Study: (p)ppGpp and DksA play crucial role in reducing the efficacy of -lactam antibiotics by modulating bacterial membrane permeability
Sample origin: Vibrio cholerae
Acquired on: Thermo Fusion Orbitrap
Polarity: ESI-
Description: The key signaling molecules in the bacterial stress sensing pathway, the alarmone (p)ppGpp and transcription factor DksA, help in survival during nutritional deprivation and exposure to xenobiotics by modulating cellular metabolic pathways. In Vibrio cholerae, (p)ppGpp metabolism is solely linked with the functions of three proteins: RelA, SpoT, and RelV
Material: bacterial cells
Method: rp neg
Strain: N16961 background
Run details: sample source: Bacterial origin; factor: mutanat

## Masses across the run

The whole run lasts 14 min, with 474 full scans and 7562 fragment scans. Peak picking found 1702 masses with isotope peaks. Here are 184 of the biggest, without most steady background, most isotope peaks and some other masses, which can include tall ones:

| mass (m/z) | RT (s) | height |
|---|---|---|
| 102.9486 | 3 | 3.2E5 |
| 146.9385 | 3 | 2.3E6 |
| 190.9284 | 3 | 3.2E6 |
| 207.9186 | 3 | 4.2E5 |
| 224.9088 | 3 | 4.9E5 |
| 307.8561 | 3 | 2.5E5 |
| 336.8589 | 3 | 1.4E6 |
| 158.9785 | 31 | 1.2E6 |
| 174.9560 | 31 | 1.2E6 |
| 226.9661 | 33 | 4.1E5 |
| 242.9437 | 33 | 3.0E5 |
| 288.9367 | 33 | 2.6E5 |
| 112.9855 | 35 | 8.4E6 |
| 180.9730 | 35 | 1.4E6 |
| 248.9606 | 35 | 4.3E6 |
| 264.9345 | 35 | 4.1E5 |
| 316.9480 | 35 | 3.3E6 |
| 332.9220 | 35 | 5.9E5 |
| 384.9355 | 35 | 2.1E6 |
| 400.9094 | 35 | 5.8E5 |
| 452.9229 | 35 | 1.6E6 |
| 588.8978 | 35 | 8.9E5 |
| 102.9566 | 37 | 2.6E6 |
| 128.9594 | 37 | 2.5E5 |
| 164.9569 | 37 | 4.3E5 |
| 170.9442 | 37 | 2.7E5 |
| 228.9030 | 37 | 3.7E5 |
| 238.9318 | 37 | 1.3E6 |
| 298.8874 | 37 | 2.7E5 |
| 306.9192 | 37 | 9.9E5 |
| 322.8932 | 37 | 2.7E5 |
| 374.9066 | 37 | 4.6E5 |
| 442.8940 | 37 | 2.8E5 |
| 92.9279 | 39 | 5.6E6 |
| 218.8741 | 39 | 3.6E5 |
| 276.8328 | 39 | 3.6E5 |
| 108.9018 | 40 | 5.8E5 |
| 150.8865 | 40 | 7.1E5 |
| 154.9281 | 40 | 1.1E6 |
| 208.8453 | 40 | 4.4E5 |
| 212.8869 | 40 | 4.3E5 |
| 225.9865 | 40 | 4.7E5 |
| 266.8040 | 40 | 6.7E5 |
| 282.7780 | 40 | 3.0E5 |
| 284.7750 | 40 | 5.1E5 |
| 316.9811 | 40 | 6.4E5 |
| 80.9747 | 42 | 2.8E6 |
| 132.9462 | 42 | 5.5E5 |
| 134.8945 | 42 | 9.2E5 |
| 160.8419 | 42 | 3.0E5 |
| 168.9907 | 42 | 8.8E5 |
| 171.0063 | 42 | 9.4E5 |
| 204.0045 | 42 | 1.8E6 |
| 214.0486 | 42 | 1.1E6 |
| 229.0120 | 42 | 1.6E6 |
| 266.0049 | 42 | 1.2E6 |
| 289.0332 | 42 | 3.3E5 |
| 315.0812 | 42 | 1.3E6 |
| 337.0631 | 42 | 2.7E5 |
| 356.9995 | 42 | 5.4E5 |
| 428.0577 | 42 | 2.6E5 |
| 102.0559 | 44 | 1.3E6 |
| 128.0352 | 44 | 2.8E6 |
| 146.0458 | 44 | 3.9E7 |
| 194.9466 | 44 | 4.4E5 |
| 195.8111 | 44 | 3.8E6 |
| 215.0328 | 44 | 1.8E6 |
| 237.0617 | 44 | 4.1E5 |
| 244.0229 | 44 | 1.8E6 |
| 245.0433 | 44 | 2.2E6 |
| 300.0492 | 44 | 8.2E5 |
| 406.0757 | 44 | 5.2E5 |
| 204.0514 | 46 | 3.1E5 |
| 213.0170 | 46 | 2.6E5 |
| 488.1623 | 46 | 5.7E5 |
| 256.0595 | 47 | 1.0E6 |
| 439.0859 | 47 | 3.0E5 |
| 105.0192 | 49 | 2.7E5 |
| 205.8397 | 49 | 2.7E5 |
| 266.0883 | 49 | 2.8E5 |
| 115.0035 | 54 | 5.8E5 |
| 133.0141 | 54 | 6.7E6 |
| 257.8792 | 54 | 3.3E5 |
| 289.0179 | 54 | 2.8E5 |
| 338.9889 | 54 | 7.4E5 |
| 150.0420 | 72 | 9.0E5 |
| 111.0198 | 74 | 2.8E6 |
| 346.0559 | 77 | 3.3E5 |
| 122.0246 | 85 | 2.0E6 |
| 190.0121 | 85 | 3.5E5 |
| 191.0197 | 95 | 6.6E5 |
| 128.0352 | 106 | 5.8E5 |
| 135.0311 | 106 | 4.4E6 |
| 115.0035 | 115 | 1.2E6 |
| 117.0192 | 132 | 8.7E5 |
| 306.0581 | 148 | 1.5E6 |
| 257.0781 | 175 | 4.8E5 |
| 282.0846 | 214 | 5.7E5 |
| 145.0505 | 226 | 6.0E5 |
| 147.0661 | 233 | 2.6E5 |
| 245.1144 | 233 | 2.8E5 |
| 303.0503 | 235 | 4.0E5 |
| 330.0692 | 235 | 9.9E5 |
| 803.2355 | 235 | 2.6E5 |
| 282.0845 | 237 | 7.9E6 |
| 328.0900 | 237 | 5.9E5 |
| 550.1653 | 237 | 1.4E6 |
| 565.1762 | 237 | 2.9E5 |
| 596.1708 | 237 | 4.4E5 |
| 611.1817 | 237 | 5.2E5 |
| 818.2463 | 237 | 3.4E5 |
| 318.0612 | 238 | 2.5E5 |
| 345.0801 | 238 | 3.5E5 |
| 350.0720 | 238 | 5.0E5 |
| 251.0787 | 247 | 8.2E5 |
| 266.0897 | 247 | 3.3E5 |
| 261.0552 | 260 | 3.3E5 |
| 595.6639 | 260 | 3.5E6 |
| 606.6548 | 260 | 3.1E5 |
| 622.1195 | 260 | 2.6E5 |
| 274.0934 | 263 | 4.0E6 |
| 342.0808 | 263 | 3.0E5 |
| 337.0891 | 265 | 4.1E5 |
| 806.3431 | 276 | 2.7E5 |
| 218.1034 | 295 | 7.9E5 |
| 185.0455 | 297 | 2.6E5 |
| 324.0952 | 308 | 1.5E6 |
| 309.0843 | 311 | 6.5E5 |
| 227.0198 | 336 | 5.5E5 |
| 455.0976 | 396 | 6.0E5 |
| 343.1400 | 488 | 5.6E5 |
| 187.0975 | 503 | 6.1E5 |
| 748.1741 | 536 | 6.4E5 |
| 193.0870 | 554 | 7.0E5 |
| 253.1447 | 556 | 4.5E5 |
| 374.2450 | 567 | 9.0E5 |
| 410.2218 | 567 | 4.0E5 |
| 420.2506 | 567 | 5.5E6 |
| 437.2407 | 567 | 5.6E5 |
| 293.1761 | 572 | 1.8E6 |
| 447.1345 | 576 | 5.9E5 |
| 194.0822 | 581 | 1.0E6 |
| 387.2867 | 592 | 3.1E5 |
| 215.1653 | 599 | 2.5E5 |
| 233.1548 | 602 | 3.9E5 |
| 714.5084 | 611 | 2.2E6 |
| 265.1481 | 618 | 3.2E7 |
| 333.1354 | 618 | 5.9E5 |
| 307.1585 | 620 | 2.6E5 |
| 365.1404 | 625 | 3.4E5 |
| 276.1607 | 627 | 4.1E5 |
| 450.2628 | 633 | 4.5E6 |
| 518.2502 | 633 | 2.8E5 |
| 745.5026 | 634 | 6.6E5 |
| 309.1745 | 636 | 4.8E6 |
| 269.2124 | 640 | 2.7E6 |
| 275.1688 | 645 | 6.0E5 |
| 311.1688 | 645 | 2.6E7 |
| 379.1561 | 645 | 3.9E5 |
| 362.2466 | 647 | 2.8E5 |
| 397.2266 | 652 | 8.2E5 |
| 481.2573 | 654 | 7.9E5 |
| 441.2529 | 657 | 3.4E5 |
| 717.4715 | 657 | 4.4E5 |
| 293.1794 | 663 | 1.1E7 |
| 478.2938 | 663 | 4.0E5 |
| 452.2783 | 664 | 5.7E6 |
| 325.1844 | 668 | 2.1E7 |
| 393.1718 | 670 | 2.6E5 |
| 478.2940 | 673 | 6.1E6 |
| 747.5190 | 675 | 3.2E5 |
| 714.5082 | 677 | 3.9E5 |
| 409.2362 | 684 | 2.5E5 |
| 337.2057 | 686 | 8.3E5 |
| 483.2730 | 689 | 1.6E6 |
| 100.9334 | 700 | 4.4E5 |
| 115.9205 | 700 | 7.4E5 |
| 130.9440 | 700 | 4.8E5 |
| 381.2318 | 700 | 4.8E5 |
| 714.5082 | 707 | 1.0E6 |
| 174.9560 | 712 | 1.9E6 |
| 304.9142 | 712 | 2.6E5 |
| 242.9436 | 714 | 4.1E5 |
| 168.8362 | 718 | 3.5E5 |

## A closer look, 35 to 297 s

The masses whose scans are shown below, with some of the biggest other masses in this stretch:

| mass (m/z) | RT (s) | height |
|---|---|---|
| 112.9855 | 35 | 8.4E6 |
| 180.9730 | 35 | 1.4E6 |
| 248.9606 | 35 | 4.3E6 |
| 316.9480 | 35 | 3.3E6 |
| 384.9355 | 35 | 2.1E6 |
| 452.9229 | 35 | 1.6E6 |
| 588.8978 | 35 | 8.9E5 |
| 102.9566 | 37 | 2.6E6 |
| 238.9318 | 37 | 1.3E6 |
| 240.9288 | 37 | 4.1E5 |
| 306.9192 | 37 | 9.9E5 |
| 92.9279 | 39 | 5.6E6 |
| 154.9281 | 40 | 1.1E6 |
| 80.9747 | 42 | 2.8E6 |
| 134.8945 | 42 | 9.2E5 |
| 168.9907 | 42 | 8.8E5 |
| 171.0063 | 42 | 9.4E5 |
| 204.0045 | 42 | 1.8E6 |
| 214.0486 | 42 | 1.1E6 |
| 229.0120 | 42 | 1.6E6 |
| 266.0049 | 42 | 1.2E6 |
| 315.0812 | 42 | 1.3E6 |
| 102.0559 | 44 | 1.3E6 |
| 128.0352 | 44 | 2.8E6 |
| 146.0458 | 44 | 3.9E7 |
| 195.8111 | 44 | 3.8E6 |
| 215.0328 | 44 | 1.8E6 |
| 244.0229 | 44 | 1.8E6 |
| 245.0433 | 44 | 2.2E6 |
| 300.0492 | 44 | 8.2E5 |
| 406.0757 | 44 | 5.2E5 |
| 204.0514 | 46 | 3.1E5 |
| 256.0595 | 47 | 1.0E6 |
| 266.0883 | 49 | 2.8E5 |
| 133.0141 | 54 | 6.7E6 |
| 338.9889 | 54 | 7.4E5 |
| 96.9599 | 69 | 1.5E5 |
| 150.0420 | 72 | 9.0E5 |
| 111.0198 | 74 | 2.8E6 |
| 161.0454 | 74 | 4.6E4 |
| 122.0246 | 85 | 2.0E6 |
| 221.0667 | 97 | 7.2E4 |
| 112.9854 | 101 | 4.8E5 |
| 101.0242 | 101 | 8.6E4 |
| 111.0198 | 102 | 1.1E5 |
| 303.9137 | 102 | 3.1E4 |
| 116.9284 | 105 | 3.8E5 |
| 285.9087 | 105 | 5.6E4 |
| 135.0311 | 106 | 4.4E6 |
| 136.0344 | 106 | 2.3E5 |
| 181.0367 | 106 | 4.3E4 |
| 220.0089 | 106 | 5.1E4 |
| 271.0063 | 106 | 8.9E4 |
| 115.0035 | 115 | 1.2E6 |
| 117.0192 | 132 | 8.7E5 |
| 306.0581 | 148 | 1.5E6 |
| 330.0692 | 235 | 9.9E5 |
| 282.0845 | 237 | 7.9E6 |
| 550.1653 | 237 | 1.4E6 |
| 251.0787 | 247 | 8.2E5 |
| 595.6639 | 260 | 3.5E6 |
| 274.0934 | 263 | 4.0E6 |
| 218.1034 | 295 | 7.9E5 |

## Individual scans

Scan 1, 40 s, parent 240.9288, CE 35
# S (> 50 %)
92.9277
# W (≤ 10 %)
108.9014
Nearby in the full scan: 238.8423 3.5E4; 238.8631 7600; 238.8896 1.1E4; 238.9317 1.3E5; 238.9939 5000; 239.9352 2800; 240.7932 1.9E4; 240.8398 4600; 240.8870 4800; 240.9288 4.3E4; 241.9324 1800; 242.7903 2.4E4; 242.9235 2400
Reads as inorganic or metal-containing ion. (p = 0.65)

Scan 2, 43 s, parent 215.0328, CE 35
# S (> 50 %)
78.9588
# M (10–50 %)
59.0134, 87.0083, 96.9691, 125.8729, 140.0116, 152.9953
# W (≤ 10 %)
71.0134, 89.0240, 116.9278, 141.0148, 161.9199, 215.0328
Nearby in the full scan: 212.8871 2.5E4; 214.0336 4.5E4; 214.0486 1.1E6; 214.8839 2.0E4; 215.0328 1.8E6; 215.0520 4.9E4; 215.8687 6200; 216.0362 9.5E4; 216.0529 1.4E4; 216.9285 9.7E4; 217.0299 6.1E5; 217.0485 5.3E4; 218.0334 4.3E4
Ion C5H12O7P-, likely [M-H]- of C5H13O7P; structure open. (p = 0.97).
Peaks:
- 215.0328 C5H12O7P- (precursor)
- 152.9953 C3H6O5P- (loss of C2H6O2)
- 96.9691 H2O4P-
- 89.0240 C3H5O3-
- 87.0083 C3H3O3-
- 78.9588 O3P-
- 71.0134 C3H3O2-
- 59.0134 C2H3O2-

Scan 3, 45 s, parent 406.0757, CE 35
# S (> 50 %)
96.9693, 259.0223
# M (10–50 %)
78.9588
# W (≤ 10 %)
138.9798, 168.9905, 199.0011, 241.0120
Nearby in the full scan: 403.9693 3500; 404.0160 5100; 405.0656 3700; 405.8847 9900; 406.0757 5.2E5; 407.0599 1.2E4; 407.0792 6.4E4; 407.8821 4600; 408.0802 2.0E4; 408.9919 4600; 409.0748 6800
Ion formula C11H21NO13P-; adduct and structure open. (p = 0.94).
Peaks:
- 259.0223 C6H12O9P-
- 199.0011 C4H8O7P-
- 168.9905 C3H6O6P-
- 138.9798 C2H4O5P-
- 96.9693 H2O4P-
- 78.9588 O3P-

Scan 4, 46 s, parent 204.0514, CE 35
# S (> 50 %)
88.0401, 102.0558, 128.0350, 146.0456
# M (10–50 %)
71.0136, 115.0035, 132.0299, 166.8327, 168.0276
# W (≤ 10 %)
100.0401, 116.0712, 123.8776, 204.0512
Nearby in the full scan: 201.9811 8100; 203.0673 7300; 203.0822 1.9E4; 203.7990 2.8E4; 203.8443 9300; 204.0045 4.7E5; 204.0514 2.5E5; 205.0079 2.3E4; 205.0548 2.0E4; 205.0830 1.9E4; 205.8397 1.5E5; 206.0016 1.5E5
Ion C7H10NO6-, likely [M-H]- of C7H11NO6; structure open. (p = 0.99). Likely class: Carboxylic acids and derivatives.
Peaks:
- 204.0512 C7H10NO6- (precursor)
- 146.0456 C5H8NO4- (loss of C2H2O2)
- 132.0299 C4H6NO4- (loss of C3H4O2)
- 128.0350 C5H6NO3- (loss of C2H4O3)
- 116.0712 C5H10NO2- (loss of C2O4)
- 115.0035 C4H3O4- (loss of C3H7NO2)
- 102.0558 C4H8NO2-
- 100.0401 C4H6NO2-
- 88.0401 C3H6NO2-
- 71.0136 C3H3O2-
Structure candidates for C7H11NO6 [M-H]-, most likely first:
- N-(2-Carboxyethyl)iminodiacetic acid, O=C(O)CCN(CC(=O)O)CC(=O)O, p=0.07
- 2-[bis(carboxymethyl)amino]propanoic acid, CC(C(=O)O)N(CC(=O)O)CC(=O)O, p=0.06
- 2-[(2-hydroxyacetyl)amino]pentanedioic acid, O=C(O)CCC(NC(=O)CO)C(=O)O (in silico), p=0.06
- 4-amino-5-(carboxymethoxy)-5-oxopentanoic acid, NC(CCC(=O)O)C(=O)OCC(=O)O, p=0.04
- not listed, p=0.77

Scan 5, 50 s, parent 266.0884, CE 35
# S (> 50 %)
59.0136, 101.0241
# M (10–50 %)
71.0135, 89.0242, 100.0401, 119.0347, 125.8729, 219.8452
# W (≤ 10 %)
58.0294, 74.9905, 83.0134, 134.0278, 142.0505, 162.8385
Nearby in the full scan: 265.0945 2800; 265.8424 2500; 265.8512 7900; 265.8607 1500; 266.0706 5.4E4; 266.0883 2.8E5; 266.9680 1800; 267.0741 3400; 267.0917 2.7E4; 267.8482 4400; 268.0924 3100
Level 2: N-acetylglucosamine | C8H15NO6 | [M+HCOO]- | CC(O)=NC1C(O)OC(CO)C(O)C1O Alternative with the same formula: N-Acetyl-D-Mannosamine (CC(=O)NC(C=O)C(O)C(O)C(O)CO).
Peaks:
- 142.0505 C6H8NO3-
- 119.0347 C4H7O4-
- 101.0241 C4H5O3-
- 100.0401 C4H6NO2-
- 89.0242 C3H5O3-
- 83.0134 C4H3O2-
- 71.0135 C3H3O2-
- 59.0136 C2H3O2-
- 58.0294 C2H4NO-

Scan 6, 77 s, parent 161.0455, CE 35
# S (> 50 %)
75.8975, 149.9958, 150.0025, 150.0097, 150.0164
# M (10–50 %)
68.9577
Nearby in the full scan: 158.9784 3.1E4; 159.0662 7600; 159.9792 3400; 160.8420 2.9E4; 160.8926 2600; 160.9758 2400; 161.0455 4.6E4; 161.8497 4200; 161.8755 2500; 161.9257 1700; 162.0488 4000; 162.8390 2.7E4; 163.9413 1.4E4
Ion formula probably C6H9O5-. This ion alone may not settle the call. Much of the strong signal is not assigned to this ion.

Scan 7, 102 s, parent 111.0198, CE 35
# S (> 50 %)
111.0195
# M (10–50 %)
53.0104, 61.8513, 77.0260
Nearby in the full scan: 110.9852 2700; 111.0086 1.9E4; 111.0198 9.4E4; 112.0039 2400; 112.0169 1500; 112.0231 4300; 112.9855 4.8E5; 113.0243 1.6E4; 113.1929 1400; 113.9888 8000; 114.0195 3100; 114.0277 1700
Ion formula probably C4H3N2O2-. Possibly formed in the source. Much of the strong signal is not assigned to this ion.

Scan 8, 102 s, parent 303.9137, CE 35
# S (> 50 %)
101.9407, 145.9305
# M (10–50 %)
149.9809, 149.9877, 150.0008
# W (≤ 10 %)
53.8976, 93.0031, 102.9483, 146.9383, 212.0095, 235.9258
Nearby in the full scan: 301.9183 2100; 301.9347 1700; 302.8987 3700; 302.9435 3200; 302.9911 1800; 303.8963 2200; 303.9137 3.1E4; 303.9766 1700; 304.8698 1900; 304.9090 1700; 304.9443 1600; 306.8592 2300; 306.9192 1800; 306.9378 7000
Reads as inorganic or metal-containing ion. (p = 0.80)

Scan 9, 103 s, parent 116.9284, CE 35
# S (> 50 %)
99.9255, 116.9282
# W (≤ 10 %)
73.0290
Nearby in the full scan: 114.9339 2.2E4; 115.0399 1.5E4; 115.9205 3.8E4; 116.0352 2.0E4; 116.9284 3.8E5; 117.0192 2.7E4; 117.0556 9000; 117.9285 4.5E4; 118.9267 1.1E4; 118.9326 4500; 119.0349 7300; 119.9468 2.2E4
Reads as inorganic or metal-containing ion. A better scan would help confirm this. (p = 0.78)

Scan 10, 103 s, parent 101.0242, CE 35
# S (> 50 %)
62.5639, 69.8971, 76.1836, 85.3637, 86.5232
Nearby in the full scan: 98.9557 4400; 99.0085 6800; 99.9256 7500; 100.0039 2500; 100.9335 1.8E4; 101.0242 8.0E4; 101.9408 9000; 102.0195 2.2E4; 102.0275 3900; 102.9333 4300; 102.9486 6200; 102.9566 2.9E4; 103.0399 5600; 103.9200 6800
Ion formula C4H5O3-; adduct and structure open. A better scan would help confirm this. Much of the strong signal is not assigned to this ion.

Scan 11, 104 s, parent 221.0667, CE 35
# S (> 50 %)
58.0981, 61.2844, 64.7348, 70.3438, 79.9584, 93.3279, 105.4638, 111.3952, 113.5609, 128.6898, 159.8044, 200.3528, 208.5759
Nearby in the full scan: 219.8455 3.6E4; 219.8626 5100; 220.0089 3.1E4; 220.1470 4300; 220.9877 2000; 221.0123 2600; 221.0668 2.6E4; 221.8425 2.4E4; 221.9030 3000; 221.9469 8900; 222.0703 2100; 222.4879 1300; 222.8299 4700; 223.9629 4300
Ion formula C8H13O7-; adduct and structure open. This ion alone may not settle the call. Much of the strong signal is not assigned to this ion.

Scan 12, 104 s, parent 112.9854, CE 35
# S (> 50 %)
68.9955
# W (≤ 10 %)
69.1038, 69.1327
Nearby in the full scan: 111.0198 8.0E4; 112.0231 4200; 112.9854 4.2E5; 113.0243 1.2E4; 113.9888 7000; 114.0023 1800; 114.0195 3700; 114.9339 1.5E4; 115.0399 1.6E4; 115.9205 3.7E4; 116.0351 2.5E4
[M-H]- of C2HF3O2, probably Trifluoroacetic acid, O=C(O)C(F)(F)F. A better scan would help confirm this. (p = 0.76).
Peaks:
- 68.9955 CF3- (loss of CO2)
Structure candidates for C2HF3O2 [M-H]-, most likely first:
- Trifluoroacetic acid, O=C(O)C(F)(F)F, p=0.76
- not listed, p=0.24

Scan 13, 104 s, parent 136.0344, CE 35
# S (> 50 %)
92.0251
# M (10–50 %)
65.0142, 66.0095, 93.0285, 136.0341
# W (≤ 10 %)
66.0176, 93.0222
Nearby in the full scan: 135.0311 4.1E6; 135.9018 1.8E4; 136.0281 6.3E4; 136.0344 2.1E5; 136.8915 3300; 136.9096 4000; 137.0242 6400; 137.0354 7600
Ion C5H3N4O-, likely [M-H]- of C5H4N4O; structure open. The selected precursor is its M+1 isotope peak. (p = 0.92)

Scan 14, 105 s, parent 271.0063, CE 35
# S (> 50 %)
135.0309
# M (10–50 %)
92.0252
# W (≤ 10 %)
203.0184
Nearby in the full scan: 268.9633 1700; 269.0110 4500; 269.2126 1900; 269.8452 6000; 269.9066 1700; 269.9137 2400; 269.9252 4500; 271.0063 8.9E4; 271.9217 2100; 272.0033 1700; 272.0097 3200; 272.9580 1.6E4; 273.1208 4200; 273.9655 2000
[M-H+HCOONa]- of C6H3F3N4O; best candidate, uncertain: 6-(trifluoromethoxy)-7H-purine, FC(F)(F)Oc1ncnc2nc[nH]c12. This ion alone may not settle the call. (p = 0.56).
Peaks:
- 135.0309 C5H3N4O-
- 92.0252 C4H2N3-

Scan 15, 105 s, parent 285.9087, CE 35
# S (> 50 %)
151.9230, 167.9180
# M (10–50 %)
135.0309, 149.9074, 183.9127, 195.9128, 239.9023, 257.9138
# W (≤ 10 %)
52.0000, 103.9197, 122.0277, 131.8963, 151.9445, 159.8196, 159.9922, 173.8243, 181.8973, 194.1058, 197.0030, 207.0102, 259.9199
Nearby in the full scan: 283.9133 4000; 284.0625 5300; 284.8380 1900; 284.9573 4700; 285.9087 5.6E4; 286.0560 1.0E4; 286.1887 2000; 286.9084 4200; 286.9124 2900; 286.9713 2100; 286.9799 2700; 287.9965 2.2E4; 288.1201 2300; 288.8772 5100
Reads as inorganic or metal-containing ion. (p = 0.80)

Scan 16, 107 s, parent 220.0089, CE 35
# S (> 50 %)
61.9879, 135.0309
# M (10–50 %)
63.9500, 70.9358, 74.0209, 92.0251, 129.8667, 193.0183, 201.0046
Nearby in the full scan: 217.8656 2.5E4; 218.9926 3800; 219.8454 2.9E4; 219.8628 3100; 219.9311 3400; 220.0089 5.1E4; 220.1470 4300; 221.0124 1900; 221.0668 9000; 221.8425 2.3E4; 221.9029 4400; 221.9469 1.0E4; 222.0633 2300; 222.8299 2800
No confident match or formula.

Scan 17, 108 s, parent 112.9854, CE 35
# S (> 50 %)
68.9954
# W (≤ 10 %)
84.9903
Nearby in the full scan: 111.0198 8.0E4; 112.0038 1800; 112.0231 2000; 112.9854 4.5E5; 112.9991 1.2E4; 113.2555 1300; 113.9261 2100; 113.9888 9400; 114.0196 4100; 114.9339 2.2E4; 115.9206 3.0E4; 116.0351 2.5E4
[M-H]- of C2HF3O2; best candidate, uncertain: Trifluoroacetic acid, O=C(O)C(F)(F)F. (p = 0.51).
Peaks:
- 84.9903 CF3O- (loss of CO)
- 68.9954 CF3- (loss of CO2)
Structure candidates for C2HF3O2 [M-H]-, most likely first:
- Trifluoroacetic acid, O=C(O)C(F)(F)F, p=0.51
- not listed, p=0.49

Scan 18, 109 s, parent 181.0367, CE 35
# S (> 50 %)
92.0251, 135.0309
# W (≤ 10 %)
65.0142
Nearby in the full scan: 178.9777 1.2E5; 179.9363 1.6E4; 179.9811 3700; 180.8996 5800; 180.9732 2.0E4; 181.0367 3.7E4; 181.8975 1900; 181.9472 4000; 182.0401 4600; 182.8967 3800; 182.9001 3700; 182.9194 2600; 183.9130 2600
Ion formula C6H5N4O3-; adduct and structure open. (p = 0.98).
Peaks:
- 135.0309 C5H3N4O- (loss of CH2O2)
- 92.0251 C4H2N3- (loss of C2H3NO3)

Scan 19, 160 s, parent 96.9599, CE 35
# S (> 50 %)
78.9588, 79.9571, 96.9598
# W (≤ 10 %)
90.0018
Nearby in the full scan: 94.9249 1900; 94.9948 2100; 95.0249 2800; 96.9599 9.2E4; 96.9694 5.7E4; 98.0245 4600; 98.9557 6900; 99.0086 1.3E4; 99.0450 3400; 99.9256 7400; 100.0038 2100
Reads as inorganic or metal-containing ion. A better scan would help confirm this. (p = 0.78)

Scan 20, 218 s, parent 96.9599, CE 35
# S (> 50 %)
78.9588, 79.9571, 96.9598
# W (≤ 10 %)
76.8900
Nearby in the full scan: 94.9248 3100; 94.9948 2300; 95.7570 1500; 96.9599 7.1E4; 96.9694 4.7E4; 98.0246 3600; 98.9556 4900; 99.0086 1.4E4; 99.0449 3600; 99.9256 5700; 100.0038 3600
Reads as inorganic or metal-containing ion. A better scan would help confirm this. (p = 0.78)

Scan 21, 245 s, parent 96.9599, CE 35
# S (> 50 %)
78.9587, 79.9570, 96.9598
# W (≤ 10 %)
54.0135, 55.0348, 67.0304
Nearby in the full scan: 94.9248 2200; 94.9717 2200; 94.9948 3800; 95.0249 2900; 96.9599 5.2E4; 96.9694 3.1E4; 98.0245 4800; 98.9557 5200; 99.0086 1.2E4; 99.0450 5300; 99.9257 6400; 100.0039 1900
Reads as inorganic or metal-containing ion. A better scan would help confirm this. (p = 0.78)

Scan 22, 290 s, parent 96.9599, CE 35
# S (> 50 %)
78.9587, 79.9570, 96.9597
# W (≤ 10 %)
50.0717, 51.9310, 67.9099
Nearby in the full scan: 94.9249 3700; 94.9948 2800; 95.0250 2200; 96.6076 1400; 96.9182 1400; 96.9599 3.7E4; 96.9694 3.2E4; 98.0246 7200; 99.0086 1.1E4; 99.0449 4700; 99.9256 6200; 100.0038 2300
Reads as inorganic or metal-containing ion. A better scan would help confirm this. (p = 0.78)

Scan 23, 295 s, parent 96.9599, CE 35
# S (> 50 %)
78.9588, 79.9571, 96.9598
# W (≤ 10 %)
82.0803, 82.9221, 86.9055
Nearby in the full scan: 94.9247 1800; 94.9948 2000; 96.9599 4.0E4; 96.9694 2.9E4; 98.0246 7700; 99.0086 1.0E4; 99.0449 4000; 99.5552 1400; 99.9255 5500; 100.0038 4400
Reads as inorganic or metal-containing ion. A better scan would help confirm this. (p = 0.78)

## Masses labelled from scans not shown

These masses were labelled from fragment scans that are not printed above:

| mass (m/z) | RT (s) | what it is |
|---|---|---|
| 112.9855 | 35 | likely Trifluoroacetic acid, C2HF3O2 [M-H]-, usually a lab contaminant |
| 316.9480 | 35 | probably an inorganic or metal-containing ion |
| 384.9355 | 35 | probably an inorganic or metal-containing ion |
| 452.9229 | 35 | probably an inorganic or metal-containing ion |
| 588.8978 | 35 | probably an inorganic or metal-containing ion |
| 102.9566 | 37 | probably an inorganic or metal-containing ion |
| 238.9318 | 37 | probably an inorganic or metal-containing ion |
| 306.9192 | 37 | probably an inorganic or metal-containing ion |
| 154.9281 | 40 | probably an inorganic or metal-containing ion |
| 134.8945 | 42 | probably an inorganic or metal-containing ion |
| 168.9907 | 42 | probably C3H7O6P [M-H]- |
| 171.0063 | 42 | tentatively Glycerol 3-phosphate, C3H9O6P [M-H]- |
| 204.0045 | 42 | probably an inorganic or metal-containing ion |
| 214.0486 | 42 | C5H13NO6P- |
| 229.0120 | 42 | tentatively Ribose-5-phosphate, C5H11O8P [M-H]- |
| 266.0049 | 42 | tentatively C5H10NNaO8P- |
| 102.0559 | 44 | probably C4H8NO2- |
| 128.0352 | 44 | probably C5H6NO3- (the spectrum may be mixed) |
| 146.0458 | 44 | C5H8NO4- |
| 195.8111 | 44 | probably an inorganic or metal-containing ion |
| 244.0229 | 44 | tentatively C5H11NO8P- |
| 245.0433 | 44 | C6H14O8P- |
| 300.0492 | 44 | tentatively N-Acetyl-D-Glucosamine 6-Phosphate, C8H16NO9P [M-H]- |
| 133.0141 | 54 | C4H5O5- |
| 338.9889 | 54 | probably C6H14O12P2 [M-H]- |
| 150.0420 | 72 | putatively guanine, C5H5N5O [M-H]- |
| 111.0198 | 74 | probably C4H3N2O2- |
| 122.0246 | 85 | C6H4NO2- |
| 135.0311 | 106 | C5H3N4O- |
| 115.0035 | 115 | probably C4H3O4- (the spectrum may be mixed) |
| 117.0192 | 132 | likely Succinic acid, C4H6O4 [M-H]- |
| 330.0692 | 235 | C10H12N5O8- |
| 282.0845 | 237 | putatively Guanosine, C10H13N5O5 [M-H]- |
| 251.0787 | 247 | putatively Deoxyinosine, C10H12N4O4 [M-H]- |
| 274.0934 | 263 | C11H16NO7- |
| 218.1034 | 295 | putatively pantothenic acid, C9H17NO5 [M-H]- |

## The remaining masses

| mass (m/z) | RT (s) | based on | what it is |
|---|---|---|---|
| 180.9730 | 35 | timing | probably [M-H+HCOONa]- of the molecule that gives 112.9855 (likely Trifluoroacetic acid), usually a lab contaminant |
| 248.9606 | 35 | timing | probably [2M+Na-2H]- of the molecule that gives 112.9855 (likely Trifluoroacetic acid), usually a lab contaminant |
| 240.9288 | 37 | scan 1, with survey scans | probably an isotope peak of 238.9318 |
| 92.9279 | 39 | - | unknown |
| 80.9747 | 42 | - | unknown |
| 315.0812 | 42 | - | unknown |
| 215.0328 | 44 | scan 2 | probably C5H13O7P [M-H]- |
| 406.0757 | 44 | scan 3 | C11H21NO13P- |
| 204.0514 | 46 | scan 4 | probably C7H11NO6 [M-H]- |
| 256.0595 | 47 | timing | probably [M+Cl]- of the molecule that gives 266.0883 (putatively N-acetylglucosamine or an isomer) |
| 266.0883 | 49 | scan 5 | putatively N-acetylglucosamine or an isomer, C8H15NO6 [M+HCOO]- |
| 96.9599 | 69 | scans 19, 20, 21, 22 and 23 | probably an inorganic or metal-containing ion |
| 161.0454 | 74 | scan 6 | tentatively C6H9O5- (the spectrum may be mixed) |
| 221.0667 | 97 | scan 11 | probably C8H13O7- (the spectrum may be mixed) |
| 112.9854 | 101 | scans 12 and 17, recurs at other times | likely Trifluoroacetic acid, C2HF3O2 [M-H]-, usually a lab contaminant (perhaps background, or a peak's tail) |
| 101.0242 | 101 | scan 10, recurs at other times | probably C4H5O3- (the spectrum may be mixed) (perhaps background, or a peak's tail) |
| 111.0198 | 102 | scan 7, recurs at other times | tentatively C4H3N2O2- (the spectrum may be mixed) (perhaps background, or a peak's tail) |
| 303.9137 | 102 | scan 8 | probably an inorganic or metal-containing ion |
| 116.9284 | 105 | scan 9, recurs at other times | probably an inorganic or metal-containing ion (perhaps background, or a peak's tail) |
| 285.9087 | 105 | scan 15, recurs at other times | probably an inorganic or metal-containing ion (perhaps background, or a peak's tail) |
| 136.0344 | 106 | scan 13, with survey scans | probably an isotope peak of 135.0311 |
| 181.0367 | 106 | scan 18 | C6H5N4O3- |
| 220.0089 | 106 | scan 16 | unknown |
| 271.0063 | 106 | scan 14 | tentatively 6-(trifluoromethoxy)-7H-purine, C6H3F3N4O [M-H+HCOONa]- |
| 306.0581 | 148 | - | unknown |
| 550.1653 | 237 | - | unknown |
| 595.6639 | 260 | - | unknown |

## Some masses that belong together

- At 35 s, 3 masses probably come from one molecule, likely Trifluoroacetic acid (C2HF3O2), usually a lab contaminant: 112.9855 [M-H]-, 180.9730 [M-H+HCOONa]- and 248.9606 [2M+Na-2H]-.
- At 49 s, 2 masses probably come from one molecule, putatively N-acetylglucosamine or an isomer (C8H15NO6): 266.0883 [M+HCOO]- and 256.0595 [M+Cl]-.